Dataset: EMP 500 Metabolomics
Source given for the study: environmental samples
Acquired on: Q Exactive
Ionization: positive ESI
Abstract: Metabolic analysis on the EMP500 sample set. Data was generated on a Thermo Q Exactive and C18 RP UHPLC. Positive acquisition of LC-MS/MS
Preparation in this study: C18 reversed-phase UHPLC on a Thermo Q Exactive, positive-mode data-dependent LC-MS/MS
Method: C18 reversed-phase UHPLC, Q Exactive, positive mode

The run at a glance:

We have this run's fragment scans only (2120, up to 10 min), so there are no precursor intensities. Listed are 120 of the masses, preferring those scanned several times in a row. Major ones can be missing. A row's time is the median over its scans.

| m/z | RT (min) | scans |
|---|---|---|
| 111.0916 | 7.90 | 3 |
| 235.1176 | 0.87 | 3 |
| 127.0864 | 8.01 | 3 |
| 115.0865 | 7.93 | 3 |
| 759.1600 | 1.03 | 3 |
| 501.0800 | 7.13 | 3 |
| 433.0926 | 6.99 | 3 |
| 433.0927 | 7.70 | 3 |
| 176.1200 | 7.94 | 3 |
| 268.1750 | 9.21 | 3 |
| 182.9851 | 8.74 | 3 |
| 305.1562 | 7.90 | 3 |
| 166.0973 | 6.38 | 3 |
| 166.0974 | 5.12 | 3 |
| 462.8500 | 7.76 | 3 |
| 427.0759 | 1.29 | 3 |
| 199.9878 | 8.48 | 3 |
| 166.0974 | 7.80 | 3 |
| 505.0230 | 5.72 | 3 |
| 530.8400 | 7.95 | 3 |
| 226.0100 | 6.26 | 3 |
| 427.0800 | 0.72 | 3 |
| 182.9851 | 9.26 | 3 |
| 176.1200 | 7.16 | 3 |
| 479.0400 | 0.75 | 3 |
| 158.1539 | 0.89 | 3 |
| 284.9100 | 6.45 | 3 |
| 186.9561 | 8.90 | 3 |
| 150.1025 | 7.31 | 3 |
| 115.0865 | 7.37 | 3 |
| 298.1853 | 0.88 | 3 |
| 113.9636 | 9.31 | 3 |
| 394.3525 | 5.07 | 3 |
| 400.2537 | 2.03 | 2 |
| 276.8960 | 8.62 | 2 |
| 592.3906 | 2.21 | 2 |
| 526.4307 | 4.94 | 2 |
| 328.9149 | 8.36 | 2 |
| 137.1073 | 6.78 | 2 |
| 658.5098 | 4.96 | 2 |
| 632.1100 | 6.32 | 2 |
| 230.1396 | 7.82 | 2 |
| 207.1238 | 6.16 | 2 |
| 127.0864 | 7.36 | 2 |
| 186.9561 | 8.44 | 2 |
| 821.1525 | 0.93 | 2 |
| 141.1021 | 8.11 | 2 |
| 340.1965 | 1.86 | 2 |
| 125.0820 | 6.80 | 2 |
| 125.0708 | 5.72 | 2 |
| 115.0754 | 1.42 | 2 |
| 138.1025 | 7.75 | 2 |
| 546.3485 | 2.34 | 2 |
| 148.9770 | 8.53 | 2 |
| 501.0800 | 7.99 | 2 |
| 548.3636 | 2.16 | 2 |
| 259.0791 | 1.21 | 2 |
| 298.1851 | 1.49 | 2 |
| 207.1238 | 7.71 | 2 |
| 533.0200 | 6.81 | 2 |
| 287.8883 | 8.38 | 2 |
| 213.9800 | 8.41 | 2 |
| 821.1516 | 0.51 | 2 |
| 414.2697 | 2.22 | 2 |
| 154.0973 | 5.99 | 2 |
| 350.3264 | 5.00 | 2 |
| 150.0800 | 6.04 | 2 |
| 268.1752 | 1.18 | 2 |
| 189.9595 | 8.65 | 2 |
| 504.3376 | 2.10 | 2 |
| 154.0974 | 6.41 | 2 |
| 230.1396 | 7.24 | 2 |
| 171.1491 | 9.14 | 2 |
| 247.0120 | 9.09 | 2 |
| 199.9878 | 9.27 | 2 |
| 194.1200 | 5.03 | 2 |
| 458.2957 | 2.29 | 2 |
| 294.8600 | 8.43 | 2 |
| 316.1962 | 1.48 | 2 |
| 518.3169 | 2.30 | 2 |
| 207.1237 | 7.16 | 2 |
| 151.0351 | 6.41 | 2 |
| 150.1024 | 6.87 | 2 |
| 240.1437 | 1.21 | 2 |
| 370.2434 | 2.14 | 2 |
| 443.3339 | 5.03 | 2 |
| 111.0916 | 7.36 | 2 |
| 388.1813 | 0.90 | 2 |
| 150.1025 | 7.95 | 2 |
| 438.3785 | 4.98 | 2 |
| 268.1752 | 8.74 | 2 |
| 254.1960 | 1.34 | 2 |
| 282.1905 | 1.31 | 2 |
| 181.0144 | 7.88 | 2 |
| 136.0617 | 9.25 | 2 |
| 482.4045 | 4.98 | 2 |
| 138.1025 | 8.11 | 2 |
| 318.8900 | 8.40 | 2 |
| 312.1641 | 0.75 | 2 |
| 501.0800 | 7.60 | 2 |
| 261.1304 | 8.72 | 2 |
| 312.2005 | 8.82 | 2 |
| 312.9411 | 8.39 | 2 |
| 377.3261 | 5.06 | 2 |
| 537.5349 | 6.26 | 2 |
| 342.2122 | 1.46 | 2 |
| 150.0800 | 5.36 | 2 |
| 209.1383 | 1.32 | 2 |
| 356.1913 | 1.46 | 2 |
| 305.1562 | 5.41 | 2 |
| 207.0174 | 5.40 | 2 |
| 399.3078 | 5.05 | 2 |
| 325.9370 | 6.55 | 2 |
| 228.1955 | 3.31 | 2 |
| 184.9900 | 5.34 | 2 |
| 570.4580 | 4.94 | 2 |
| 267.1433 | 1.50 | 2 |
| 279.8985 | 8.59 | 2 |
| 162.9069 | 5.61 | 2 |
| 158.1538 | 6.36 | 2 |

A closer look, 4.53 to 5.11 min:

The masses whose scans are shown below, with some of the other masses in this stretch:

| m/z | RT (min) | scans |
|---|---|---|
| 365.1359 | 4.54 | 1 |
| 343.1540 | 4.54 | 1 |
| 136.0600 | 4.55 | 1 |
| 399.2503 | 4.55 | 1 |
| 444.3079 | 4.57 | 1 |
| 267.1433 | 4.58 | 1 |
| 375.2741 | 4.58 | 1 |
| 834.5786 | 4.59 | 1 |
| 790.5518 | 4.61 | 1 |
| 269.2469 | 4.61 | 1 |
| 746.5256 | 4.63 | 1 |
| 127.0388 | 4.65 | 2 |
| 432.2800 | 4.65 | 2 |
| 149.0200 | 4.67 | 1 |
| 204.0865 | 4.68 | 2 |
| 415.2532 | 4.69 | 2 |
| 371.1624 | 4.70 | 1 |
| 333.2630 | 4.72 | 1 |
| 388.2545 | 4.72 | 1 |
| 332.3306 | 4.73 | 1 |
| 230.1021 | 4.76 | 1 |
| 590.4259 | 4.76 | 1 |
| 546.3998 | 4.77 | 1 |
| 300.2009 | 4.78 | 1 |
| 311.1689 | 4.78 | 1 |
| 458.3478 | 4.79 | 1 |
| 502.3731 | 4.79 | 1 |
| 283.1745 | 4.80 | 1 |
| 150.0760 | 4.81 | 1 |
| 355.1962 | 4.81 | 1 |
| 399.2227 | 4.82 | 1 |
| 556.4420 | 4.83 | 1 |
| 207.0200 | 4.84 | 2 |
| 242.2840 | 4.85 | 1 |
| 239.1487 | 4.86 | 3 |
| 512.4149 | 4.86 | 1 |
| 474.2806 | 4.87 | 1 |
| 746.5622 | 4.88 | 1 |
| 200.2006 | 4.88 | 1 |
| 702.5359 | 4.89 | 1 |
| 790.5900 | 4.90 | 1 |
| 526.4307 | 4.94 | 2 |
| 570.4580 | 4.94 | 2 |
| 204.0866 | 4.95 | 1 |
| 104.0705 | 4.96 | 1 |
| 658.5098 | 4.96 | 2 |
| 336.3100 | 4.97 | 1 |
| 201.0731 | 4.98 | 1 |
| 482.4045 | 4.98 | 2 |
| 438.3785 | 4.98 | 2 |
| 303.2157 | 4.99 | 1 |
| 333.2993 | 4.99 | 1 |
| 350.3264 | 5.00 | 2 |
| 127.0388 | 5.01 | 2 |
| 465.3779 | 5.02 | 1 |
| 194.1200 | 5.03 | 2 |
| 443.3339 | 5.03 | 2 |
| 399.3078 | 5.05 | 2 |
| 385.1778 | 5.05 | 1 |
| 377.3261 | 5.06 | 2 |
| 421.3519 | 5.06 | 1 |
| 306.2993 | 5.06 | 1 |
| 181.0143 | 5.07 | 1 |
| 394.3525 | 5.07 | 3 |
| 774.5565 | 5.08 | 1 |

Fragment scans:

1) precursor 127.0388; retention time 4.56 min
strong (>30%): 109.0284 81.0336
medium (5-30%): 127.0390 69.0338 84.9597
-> The ion is C6H7O3+. (p = 1.00).
Peak formulas, by exact mass: m/z 69.0338 C4H5O+ loss of C2H2O2; m/z 81.0336 C5H5O+ loss of CH2O2; m/z 109.0284 C6H5O2+ loss of H2O; m/z 127.0390 precursor

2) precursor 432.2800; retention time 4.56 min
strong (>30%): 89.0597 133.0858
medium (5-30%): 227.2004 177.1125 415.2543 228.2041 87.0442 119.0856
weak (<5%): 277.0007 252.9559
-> [M+NH4]+ of C18H38O10, probably Nonaethylene glycol, OCCOCCOCCOCCOCCOCCOCCOCCOCCO. (p = 0.86). Likely class: Organooxygen compounds.
Peak formulas, by exact mass: m/z 87.0442 C4H7O2+; m/z 89.0597 C4H9O2+ (piece *CCOCCO); m/z 119.0856 C9H11+; m/z 177.1125 C8H17O4+ (piece *CCOCCOCCOCCO); m/z 227.2004 C14H27O2+; m/z 415.2543 C18H39O10+ loss of NH3
Structure candidates for C18H38O10 [M+NH4]+, most likely first: Nonaethylene glycol, OCCOCCOCCOCCOCCOCCOCCOCCOCCO 0.86; something else 0.14

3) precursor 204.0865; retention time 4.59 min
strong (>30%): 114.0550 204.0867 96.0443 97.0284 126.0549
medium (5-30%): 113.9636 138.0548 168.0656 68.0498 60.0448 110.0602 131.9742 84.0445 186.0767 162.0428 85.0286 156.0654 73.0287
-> The ion is C8H14NO5+. (p = 1.00). Likely class: Organooxygen compounds.
Peak formulas, by exact mass: m/z 60.0448 C2H6NO+; m/z 68.0498 C4H6N+; m/z 73.0287 C3H5O2+; m/z 84.0445 C4H6NO+; m/z 85.0286 C4H5O2+; m/z 96.0443 C5H6NO+; m/z 97.0284 C5H5O2+; m/z 110.0602 C6H8NO+ loss of C2H6O4; m/z 114.0550 C5H8NO2+ loss of C3H6O3; m/z 126.0549 C6H8NO2+ loss of C2H6O3; m/z 138.0548 C7H8NO2+; m/z 156.0654 C7H10NO3+ loss of CH4O2; m/z 168.0656 C8H10NO3+ loss of 2 H2O; m/z 186.0767 C8H12NO4+ loss of H2O; m/z 204.0867 precursor

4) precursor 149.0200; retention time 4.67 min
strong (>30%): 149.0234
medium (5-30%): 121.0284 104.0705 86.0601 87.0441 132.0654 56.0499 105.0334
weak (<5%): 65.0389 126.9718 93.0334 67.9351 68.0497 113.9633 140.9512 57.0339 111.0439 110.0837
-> By mass alone: 65.0389 C5H5+, 57.0339 C3H5O+.

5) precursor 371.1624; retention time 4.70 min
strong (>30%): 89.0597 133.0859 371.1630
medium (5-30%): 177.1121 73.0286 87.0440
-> Ion formula probably C25H23O3+. Possibly formed in the source. (p = 0.87).
Peak formulas, by exact mass: m/z 73.0286 C3H5O2+; m/z 87.0440 C4H7O2+; m/z 371.1630 precursor

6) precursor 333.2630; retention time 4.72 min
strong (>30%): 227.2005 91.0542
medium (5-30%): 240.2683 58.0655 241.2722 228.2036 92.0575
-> Ion formula probably C18H37O5+. (p = 0.57).
Peak formulas, by exact mass: m/z 91.0542 C7H7+; m/z 227.2005 C14H27O2+
Structure candidates for C18H36O5 [M+H]+, most likely first: 2-[2-(2-hydroxyethoxy)ethoxy]ethyl dodecanoate, CCCCCCCCCCCC(=O)OCCOCCOCCO 0.46; something else 0.54

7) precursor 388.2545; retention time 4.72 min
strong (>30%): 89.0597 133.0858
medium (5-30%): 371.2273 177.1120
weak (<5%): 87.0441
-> [M+NH4]+ of C16H34O9: Octaethylene glycol, OCCOCCOCCOCCOCCOCCOCCOCCO. (p = 0.91). Likely class: Organooxygen compounds.
Peak formulas, by exact mass: m/z 87.0441 C4H7O2+; m/z 89.0597 C4H9O2+ (piece *CCOCCO); m/z 177.1120 C8H17O4+ (piece *CCOCCOCCOCCO); m/z 371.2273 C16H35O9+ loss of NH3
Structure candidates for C16H34O9 [M+NH4]+, most likely first: Octaethylene glycol, OCCOCCOCCOCCOCCOCCOCCOCCO 0.91; something else 0.09

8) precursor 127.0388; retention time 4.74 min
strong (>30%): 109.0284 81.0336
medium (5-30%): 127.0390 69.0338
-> The ion is C6H7O3+. (p = 1.00).
Peak formulas, by exact mass: m/z 69.0338 C4H5O+ loss of C2H2O2; m/z 81.0336 C5H5O+ loss of CH2O2; m/z 109.0284 C6H5O2+ loss of H2O; m/z 127.0390 precursor

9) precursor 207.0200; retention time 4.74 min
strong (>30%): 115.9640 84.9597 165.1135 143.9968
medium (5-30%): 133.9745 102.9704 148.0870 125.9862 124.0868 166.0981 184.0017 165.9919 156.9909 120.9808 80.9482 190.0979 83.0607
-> Likely calcium adduct ion: CaC8H9NO3+. (p = 0.66)

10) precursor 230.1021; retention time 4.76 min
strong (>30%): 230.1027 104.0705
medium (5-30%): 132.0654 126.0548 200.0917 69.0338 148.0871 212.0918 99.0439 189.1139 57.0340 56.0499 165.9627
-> The ion is C10H16NO5+. (p = 0.99).
Peak formulas, by exact mass: m/z 56.0499 C3H6N+; m/z 57.0340 C3H5O+; m/z 69.0338 C4H5O+; m/z 99.0439 C5H7O2+; m/z 104.0705 C4H10NO2+; m/z 126.0548 C6H8NO2+; m/z 132.0654 C5H10NO3+ loss of C5H6O2; m/z 200.0917 C9H14NO4+ loss of CH2O; m/z 212.0918 C10H14NO4+ loss of H2O; m/z 230.1027 precursor

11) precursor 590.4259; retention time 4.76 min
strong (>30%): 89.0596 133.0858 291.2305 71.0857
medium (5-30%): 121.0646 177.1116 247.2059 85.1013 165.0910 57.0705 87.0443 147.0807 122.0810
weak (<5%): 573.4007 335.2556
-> Likely formula C31H56O9 ([M+NH4]+, ion C31H60NO9+). (p = 0.97). Likely class: Phenol ethers.
Peak formulas, by exact mass: m/z 57.0705 C4H9+; m/z 71.0857 C5H11+; m/z 85.1013 C6H13+; m/z 87.0443 C4H7O2+; m/z 121.0646 C8H9O+; m/z 147.0807 C10H11O+; m/z 165.0910 C10H13O2+; m/z 247.2059 C17H27O+; m/z 291.2305 C19H31O2+; m/z 573.4007 C31H57O9+ loss of NH3
Structure candidates for C31H56O9 [M+NH4]+, most likely first: CCCCCCCCCc1ccc(OCCOCCOCCOCCOCCOCCOCCOCCO)cc1 0.42; CCCCCCC(C)(C)c1ccc(OCCOCCOCCOCCOCCOCCOCCOCCO)cc1 0.07; CCC(C)CCC(CC)c1ccc(OCCOCCOCCOCCOCCOCCOCCOCCO)cc1 0.03; something else 0.48

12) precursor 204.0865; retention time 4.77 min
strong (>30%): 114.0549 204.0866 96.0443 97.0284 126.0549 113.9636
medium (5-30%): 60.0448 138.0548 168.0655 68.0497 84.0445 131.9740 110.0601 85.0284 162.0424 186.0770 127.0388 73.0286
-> The ion is C8H14NO5+. (p = 1.00). Likely class: Organooxygen compounds.
Peak formulas, by exact mass: m/z 60.0448 C2H6NO+; m/z 68.0497 C4H6N+; m/z 73.0286 C3H5O2+; m/z 84.0445 C4H6NO+; m/z 85.0284 C4H5O2+; m/z 96.0443 C5H6NO+; m/z 97.0284 C5H5O2+; m/z 110.0601 C6H8NO+ loss of C2H6O4; m/z 114.0549 C5H8NO2+ loss of C3H6O3; m/z 126.0549 C6H8NO2+ loss of C2H6O3; m/z 127.0388 C6H7O3+ loss of C2H7NO2; m/z 138.0548 C7H8NO2+; m/z 168.0655 C8H10NO3+ loss of 2 H2O; m/z 186.0770 C8H12NO4+ loss of H2O; m/z 204.0866 precursor

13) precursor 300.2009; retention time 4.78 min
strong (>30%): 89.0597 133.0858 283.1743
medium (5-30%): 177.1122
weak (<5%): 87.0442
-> [M+NH4]+ of C12H26O7: Hexaethylene glycol, OCCOCCOCCOCCOCCOCCO. (p = 0.95). Likely class: Organooxygen compounds.
Peak formulas, by exact mass: m/z 87.0442 C4H7O2+; m/z 89.0597 C4H9O2+ (piece *CCOCCO); m/z 283.1743 C12H27O7+ loss of NH3
Structure candidates for C12H26O7 [M+NH4]+, most likely first: Hexaethylene glycol, OCCOCCOCCOCCOCCOCCO 0.95; something else 0.05

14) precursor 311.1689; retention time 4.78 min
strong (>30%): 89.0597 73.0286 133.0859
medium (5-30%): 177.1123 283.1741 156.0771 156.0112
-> Likely formula C13H26O8 ([M+H]+, ion C13H27O8+). (p = 0.98). Likely class: Carboxylic acids and derivatives.
Peak formulas, by exact mass: m/z 73.0286 C3H5O2+; m/z 89.0597 C4H9O2+; m/z 177.1123 C8H17O4+; m/z 283.1741 C12H27O7+ loss of CO
Structure candidates for C13H26O8 [M+H]+, most likely first: O=COCCOCCOCCOCCOCCOCCO 0.58; O=C(O)CCOCCOCCOCCOCCOCCO 0.03; something else 0.39

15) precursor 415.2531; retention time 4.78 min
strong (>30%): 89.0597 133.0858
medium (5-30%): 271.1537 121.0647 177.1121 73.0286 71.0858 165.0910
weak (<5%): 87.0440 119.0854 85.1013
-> Tentatively Nonaethylene glycol, OCCOCCOCCOCCOCCOCCOCCOCCOCCO (C18H38O10, [M+H]+). (p = 0.64). Likely class: Organooxygen compounds.
Peak formulas, by exact mass: m/z 71.0858 C5H11+; m/z 73.0286 C3H5O2+; m/z 85.1013 C6H13+; m/z 87.0440 C4H7O2+; m/z 89.0597 C4H9O2+; m/z 119.0854 C9H11+; m/z 121.0647 C8H9O+; m/z 165.0910 C10H13O2+; m/z 177.1121 C8H17O4+
Structure candidates for C18H38O10 [M+H]+, most likely first: Nonaethylene glycol, OCCOCCOCCOCCOCCOCCOCCOCCOCCO 0.64; something else 0.36

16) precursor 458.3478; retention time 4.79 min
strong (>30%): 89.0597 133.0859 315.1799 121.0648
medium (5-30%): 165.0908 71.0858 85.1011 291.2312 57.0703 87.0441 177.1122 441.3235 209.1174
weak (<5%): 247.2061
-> Likely formula C25H44O6 ([M+NH4]+, ion C25H48NO6+). (p = 0.98). Likely class: Benzene and substituted derivatives.
Peak formulas, by exact mass: m/z 57.0703 C4H9+; m/z 71.0858 C5H11+; m/z 85.1011 C6H13+; m/z 87.0441 C4H7O2+; m/z 121.0648 C8H9O+; m/z 165.0908 C10H13O2+; m/z 209.1174 C12H17O3+; m/z 247.2061 C17H27O+; m/z 315.1799 C16H27O6+
Structure candidates for C25H44O6 [M+NH4]+, most likely first: CCCCCCC(C)(C)c1ccc(OCCOCCOCCOCCOCCO)cc1 0.28; CCCCCCCCCc1ccc(OCCOCCOCCOCCOCCO)cc1 0.14; something else 0.58

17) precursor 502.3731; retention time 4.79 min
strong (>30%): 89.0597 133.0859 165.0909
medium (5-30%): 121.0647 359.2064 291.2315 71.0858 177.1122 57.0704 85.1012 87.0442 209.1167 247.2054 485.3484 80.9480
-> Likely formula C27H48O7 ([M+NH4]+, ion C27H52NO7+). (p = 0.97). Likely class: Benzene and substituted derivatives.
Peak formulas, by exact mass: m/z 57.0704 C4H9+; m/z 71.0858 C5H11+; m/z 85.1012 C6H13+; m/z 87.0442 C4H7O2+; m/z 121.0647 C8H9O+; m/z 165.0909 C10H13O2+; m/z 209.1167 C12H17O3+; m/z 247.2054 C17H27O+; m/z 359.2064 C18H31O7+; m/z 485.3484 C27H49O7+ loss of NH3
Structure candidates for C27H48O7 [M+NH4]+, most likely first: CCCCCCC(C)(C)c1ccc(OCCOCCOCCOCCOCCOCCO)cc1 0.21; CCCCCCCCCc1ccc(OCCOCCOCCOCCOCCOCCO)cc1 0.14; something else 0.65

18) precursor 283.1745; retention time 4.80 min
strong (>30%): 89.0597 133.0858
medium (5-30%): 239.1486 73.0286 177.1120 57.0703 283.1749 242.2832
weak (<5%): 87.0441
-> [M+H]+, C12H26O7, C(CO)OCCOCCOCCOCCOCCO, Hexaethylene glycol [level 2]. Class: Organic oxygen compounds > Organooxygen compounds.
Peak formulas, by exact mass: m/z 87.0441 C4H7O2+; m/z 89.0597 C4H9O2+ (piece *CCOCCO); m/z 177.1120 C8H17O4+ (piece *CCOCCOCCOCCO); m/z 239.1486 C10H23O6+ loss of C2H4O; m/z 283.1749 precursor

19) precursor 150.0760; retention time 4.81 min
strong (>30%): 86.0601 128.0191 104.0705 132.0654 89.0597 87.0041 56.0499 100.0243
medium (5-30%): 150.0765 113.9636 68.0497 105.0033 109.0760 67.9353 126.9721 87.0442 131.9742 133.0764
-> Likely formula C5H11NO4 ([M+H]+, ion C5H12NO4+). (p = 0.98).
Peak formulas, by exact mass: m/z 56.0499 C3H6N+ loss of C2H6O4; m/z 68.0497 C4H6N+; m/z 86.0601 C4H8NO+ loss of CH2O2 + H2O; m/z 87.0442 C4H7O2+ loss of CH5NO2; m/z 89.0597 C4H9O2+ loss of CH3NO2; m/z 104.0705 C4H10NO2+ loss of CH2O2; m/z 132.0654 C5H10NO3+ loss of H2O; m/z 150.0765 precursor

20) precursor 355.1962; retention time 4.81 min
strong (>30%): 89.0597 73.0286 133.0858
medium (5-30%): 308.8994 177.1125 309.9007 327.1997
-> Likely formula C15H30O9 ([M+H]+, ion C15H31O9+). (p = 0.97). Likely class: Carboxylic acids and derivatives.
Peak formulas, by exact mass: m/z 73.0286 C3H5O2+; m/z 89.0597 C4H9O2+; m/z 177.1125 C8H17O4+; m/z 327.1997 C14H31O8+ loss of CO
Structure candidates for C15H30O9 [M+H]+, most likely first: O=COCCOCCOCCOCCOCCOCCOCCO (in silico) 0.22; something else 0.78

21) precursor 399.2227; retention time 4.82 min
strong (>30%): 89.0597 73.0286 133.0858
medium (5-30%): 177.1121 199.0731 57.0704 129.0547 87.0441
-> Likely formula C17H34O10 ([M+H]+, ion C17H35O10+). (p = 0.93).
Peak formulas, by exact mass: m/z 57.0704 C4H9+; m/z 73.0286 C3H5O2+; m/z 87.0441 C4H7O2+; m/z 89.0597 C4H9O2+; m/z 129.0547 C6H9O3+; m/z 177.1121 C8H17O4+
Structure candidates for C17H34O10 [M+H]+, most likely first: O=COCCOCCOCCOCCOCCOCCOCCOCCO (in silico) 0.17; O=C(O)CCOCCOCCOCCOCCOCCOCCOCCO 0.15; something else 0.68

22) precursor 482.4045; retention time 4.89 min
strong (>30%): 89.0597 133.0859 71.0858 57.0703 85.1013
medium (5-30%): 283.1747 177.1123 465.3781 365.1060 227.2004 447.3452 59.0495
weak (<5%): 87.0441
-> Likely formula C25H52O7 ([M+NH4]+, ion C25H56NO7+). (p = 0.99). Likely class: Organooxygen compounds.
Peak formulas, by exact mass: m/z 57.0703 C4H9+; m/z 59.0495 C3H7O+; m/z 71.0858 C5H11+; m/z 85.1013 C6H13+; m/z 87.0441 C4H7O2+; m/z 227.2004 C14H27O2+; m/z 283.1747 C12H27O7+; m/z 465.3781 C25H53O7+ loss of NH3

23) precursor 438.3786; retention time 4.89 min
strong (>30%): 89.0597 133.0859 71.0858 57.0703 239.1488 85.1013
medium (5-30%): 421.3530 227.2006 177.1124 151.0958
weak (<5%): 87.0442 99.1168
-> Likely formula C23H48O6 ([M+NH4]+, ion C23H52NO6+). (p = 0.99). Likely class: Organooxygen compounds.
Peak formulas, by exact mass: m/z 57.0703 C4H9+; m/z 71.0858 C5H11+; m/z 85.1013 C6H13+; m/z 87.0442 C4H7O2+; m/z 99.1168 C7H15+; m/z 151.0958 C6H15O4+; m/z 227.2006 C14H27O2+; m/z 239.1488 C10H23O6+; m/z 421.3530 C23H49O6+ loss of NH3

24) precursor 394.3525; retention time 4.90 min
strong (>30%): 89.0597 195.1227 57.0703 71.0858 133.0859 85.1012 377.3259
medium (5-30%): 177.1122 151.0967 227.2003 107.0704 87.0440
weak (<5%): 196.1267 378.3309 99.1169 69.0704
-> Likely formula C21H44O5 ([M+NH4]+, ion C21H48NO5+). (p = 0.99). Likely class: Organooxygen compounds.
Peak formulas, by exact mass: m/z 57.0703 C4H9+; m/z 69.0704 C5H9+; m/z 71.0858 C5H11+; m/z 85.1012 C6H13+; m/z 87.0440 C4H7O2+; m/z 99.1169 C7H15+; m/z 107.0704 C4H11O3+; m/z 151.0967 C6H15O4+; m/z 195.1227 C8H19O5+; m/z 377.3259 C21H45O5+ loss of NH3

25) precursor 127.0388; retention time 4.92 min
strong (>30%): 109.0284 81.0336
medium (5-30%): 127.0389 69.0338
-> The ion is C6H7O3+. (p = 1.00).
Peak formulas, by exact mass: m/z 69.0338 C4H5O+ loss of C2H2O2; m/z 81.0336 C5H5O+ loss of CH2O2; m/z 109.0284 C6H5O2+ loss of H2O; m/z 127.0389 precursor

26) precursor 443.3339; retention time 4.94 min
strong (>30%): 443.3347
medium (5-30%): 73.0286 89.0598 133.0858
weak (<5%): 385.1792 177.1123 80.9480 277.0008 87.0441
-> Comes out with scan 23, and the two masses fit one molecule, C23H48O6, as [M+NH4]+ there and [M+Na]+ here. The ion is then C23H48NaO6+.
Peak formulas, by exact mass: m/z 73.0286 C3H5O2+; m/z 87.0441 C4H7O2+; m/z 443.3347 precursor

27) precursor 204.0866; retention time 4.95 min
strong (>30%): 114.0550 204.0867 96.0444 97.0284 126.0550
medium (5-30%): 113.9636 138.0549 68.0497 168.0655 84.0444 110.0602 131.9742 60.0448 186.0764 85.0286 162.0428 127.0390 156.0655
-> The ion is C8H14NO5+. (p = 1.00). Likely class: Organooxygen compounds.
Peak formulas, by exact mass: m/z 60.0448 C2H6NO+; m/z 68.0497 C4H6N+; m/z 84.0444 C4H6NO+; m/z 85.0286 C4H5O2+; m/z 96.0444 C5H6NO+; m/z 97.0284 C5H5O2+; m/z 110.0602 C6H8NO+ loss of C2H6O4; m/z 114.0550 C5H8NO2+ loss of C3H6O3; m/z 126.0550 C6H8NO2+ loss of C2H6O3; m/z 127.0390 C6H7O3+ loss of C2H7NO2; m/z 138.0549 C7H8NO2+; m/z 156.0655 C7H10NO3+ loss of CH4O2; m/z 168.0655 C8H10NO3+ loss of 2 H2O; m/z 186.0764 C8H12NO4+ loss of H2O; m/z 204.0867 precursor

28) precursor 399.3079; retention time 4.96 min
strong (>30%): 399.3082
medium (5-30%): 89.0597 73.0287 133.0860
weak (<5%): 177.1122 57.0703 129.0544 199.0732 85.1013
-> Comes out with scan 24, and the two masses fit one molecule, C21H44O5, as [M+NH4]+ there and [M+Na]+ here. [M+Na]+ of C21H44O5; a weak lead is 2-[2-[2-(2-tridecoxyethoxy)ethoxy]ethoxy]ethanol, CCCCCCCCCCCCCOCCOCCOCCOCCO or something close to it. (p = 0.53). Likely class: Organooxygen compounds. Another ion of the same compound would help confirm this.
Peak formulas, by exact mass: m/z 57.0703 C4H9+; m/z 73.0287 C3H5O2+; m/z 85.1013 C6H13+; m/z 129.0544 C6H9O3+; m/z 399.3082 precursor

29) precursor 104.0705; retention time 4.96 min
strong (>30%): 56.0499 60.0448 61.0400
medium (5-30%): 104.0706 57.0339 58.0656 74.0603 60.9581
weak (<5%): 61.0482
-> Likely formula C4H9NO2 ([M+H]+, ion C4H10NO2+). (p = 0.77).
Peak formulas, by exact mass: m/z 56.0499 C3H6N+ loss of CH4O2; m/z 57.0339 C3H5O+ loss of CH5NO; m/z 58.0656 C3H8N+ loss of CH2O2; m/z 60.0448 C2H6NO+ loss of C2H4O; m/z 74.0603 C3H8NO+ loss of CH2O; m/z 104.0706 precursor

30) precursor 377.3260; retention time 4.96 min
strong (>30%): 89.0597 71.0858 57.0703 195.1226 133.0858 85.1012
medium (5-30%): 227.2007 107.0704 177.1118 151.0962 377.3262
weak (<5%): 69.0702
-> Appears at about the same time as scan 28, and the two masses fit one molecule, C21H44O5, as [M+Na]+ there and [M+H]+ here. The ion is then C21H45O5+.
Peak formulas, by exact mass: m/z 57.0703 C4H9+; m/z 69.0702 C5H9+; m/z 71.0858 C5H11+; m/z 85.1012 C6H13+; m/z 107.0704 C4H11O3+; m/z 151.0962 C6H15O4+; m/z 195.1226 C8H19O5+; m/z 377.3262 precursor

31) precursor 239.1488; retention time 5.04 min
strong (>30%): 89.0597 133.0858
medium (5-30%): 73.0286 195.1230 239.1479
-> The ion is C10H23O6+. (p = 1.00). Likely class: Organooxygen compounds.
Peak formulas, by exact mass: m/z 73.0286 C3H5O2+; m/z 89.0597 C4H9O2+; m/z 195.1230 C8H19O5+ loss of C2H4O; m/z 239.1479 precursor

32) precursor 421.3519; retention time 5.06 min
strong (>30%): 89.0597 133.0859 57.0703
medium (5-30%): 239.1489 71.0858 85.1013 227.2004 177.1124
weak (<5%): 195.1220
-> Elutes with scan 23, and the two masses fit one molecule, C23H48O6, as [M+NH4]+ there and [M+H]+ here. So this ion is probably C23H49O6+.
Peak formulas, by exact mass: m/z 57.0703 C4H9+; m/z 71.0858 C5H11+; m/z 85.1013 C6H13+; m/z 195.1220 C8H19O5+; m/z 239.1489 C10H23O6+

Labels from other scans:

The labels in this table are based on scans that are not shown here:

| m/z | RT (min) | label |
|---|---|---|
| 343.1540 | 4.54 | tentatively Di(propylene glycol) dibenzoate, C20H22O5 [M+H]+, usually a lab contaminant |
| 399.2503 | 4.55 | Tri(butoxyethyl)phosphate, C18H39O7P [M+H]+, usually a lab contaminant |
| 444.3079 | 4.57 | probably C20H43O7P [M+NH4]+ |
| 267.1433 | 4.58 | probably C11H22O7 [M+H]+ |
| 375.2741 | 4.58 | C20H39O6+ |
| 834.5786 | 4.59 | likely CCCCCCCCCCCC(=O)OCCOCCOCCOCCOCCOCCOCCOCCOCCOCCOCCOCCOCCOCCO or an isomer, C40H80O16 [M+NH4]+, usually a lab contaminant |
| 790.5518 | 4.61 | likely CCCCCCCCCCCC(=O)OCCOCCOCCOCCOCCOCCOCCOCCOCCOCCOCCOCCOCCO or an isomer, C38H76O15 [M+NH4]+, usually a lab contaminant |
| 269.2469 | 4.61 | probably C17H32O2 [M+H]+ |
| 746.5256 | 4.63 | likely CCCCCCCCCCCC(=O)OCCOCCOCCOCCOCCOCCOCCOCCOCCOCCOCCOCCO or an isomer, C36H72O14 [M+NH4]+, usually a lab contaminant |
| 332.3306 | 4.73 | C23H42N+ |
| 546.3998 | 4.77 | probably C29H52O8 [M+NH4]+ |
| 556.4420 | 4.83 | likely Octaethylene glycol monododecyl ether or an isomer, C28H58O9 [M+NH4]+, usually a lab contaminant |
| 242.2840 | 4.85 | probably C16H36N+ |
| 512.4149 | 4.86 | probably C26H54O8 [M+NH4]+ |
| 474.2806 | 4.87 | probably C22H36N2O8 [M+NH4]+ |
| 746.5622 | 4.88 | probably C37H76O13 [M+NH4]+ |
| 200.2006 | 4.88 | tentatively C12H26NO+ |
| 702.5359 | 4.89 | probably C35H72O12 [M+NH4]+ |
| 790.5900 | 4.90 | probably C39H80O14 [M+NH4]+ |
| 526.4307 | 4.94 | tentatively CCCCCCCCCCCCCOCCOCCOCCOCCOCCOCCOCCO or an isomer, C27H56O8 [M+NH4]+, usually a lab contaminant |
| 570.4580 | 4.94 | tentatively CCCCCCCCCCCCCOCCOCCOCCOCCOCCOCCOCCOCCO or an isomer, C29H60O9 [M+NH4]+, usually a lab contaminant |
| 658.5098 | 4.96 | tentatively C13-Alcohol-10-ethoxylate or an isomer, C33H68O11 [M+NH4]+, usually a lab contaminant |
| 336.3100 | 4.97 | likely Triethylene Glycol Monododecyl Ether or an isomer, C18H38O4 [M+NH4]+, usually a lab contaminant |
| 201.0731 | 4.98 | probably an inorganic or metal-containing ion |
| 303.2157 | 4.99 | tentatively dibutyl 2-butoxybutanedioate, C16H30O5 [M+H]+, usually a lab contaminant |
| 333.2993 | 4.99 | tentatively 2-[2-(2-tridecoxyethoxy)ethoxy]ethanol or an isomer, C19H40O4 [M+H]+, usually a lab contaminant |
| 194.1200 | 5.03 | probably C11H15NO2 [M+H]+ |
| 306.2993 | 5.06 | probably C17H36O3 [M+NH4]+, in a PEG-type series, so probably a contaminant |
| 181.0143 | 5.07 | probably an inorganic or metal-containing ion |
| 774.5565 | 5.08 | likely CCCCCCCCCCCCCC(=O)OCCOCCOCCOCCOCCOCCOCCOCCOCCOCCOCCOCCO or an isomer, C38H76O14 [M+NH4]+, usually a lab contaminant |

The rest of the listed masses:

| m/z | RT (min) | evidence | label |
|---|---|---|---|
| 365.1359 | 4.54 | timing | probably [M+Na]+ of the molecule that gives 343.1540 (tentatively Di(propylene glycol) dibenzoate), usually a lab contaminant |
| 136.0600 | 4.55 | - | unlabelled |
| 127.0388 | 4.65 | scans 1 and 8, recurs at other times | C6H7O3+ (perhaps background, or a peak's tail) |
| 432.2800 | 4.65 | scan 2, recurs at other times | likely Nonaethylene glycol, C18H38O10 [M+NH4]+, usually a lab contaminant (perhaps background, or a peak's tail) |
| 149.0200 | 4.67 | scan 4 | unlabelled |
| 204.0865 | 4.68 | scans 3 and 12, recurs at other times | C8H14NO5+ (perhaps background, or a peak's tail) |
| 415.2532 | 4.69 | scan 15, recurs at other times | tentatively Nonaethylene glycol, C18H38O10 [M+H]+, usually a lab contaminant (perhaps background, or a peak's tail) |
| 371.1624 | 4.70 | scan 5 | tentatively C25H23O3+ |
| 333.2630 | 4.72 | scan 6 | tentatively C18H37O5+ |
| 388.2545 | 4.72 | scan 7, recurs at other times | Octaethylene glycol, C16H34O9 [M+NH4]+, usually a lab contaminant (perhaps background, or a peak's tail) |
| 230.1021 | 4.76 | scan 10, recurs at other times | C10H16NO5+ (perhaps background, or a peak's tail) |
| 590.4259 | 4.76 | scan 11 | probably C31H56O9 [M+NH4]+ |
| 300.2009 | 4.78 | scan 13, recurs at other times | Hexaethylene glycol, C12H26O7 [M+NH4]+, usually a lab contaminant (perhaps background, or a peak's tail) |
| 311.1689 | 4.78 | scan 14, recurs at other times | probably C13H26O8 [M+H]+ (perhaps background, or a peak's tail) |
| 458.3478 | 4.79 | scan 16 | probably C25H44O6 [M+NH4]+ |
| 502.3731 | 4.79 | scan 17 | probably C27H48O7 [M+NH4]+ |
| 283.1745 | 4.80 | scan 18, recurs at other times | putatively Hexaethylene glycol, C12H26O7 [M+H]+, usually a lab contaminant (perhaps background, or a peak's tail) |
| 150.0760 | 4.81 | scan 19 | probably C5H11NO4 [M+H]+ |
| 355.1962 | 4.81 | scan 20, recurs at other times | probably C15H30O9 [M+H]+ (perhaps background, or a peak's tail) |
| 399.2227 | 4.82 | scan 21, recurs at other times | probably C17H34O10 [M+H]+ (perhaps background, or a peak's tail) |
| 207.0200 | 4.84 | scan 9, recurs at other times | probably a calcium adduct ion (perhaps background, or a peak's tail) |
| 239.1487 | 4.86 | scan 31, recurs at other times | C10H23O6+ (perhaps background, or a peak's tail) |
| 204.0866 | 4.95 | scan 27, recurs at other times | C8H14NO5+ (perhaps background, or a peak's tail) |
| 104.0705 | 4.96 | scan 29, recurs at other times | probably C4H9NO2 [M+H]+ (perhaps background, or a peak's tail) |
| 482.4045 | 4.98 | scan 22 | probably C25H52O7 [M+NH4]+, in a PEG-type series, so probably a contaminant |
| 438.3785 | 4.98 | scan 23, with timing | probably [M+NH4]+ of the molecule that gives 421.3519 (C23H48O6) |
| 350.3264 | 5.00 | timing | probably [M+NH4]+ of the molecule that gives 333.2993 (tentatively 2-[2-(2-tridecoxyethoxy)ethoxy]ethanol or an isomer), usually a lab contaminant |
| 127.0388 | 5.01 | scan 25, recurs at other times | C6H7O3+ (perhaps background, or a peak's tail) |
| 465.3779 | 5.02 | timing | probably [M+H]+ of the molecule that gives 482.4045 (C25H52O7), in a PEG-type series, so probably a contaminant |
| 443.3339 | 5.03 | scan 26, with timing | probably [M+Na]+ of the molecule that gives 421.3519 (C23H48O6) |
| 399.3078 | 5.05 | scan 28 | tentatively 2-[2-[2-(2-tridecoxyethoxy)ethoxy]ethoxy]ethanol or an isomer, C21H44O5 [M+Na]+, usually a lab contaminant |
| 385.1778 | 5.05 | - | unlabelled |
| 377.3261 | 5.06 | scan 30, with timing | probably [M+H]+ of the molecule that gives 399.3078 (C21H44O5), usually a lab contaminant |
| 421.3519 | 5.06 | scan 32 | probably C23H48O6 [M+H]+ |
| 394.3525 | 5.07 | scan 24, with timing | probably [M+NH4]+ of the molecule that gives 399.3078 (C21H44O5), usually a lab contaminant |

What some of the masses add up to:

- At 4.54 min, 2 masses probably come from one molecule, tentatively Di(propylene glycol) dibenzoate (C20H22O5), usually a lab contaminant: 343.1540 [M+H]+ and 365.1359 [M+Na]+.
- At 4.98 min, 2 masses probably come from one molecule, C25H52O7, in a PEG-type series, so probably a contaminant: 482.4045 [M+NH4]+ and 465.3779 [M+H]+.
- At 4.99 min, 2 masses probably come from one molecule, tentatively 2-[2-(2-tridecoxyethoxy)ethoxy]ethanol or an isomer (C19H40O4), usually a lab contaminant: 333.2993 [M+H]+ and 350.3264 [M+NH4]+.
- At 5.05 min, 3 masses probably come from one molecule, tentatively 2-[2-[2-(2-tridecoxyethoxy)ethoxy]ethoxy]ethanol or an isomer (C21H44O5), usually a lab contaminant: 399.3078 [M+Na]+, 377.3261 [M+H]+ and 394.3525 [M+NH4]+.
- At 5.06 min, 3 masses probably come from one molecule, C23H48O6: 421.3519 [M+H]+, 443.3339 [M+Na]+ and 438.3785 [M+NH4]+.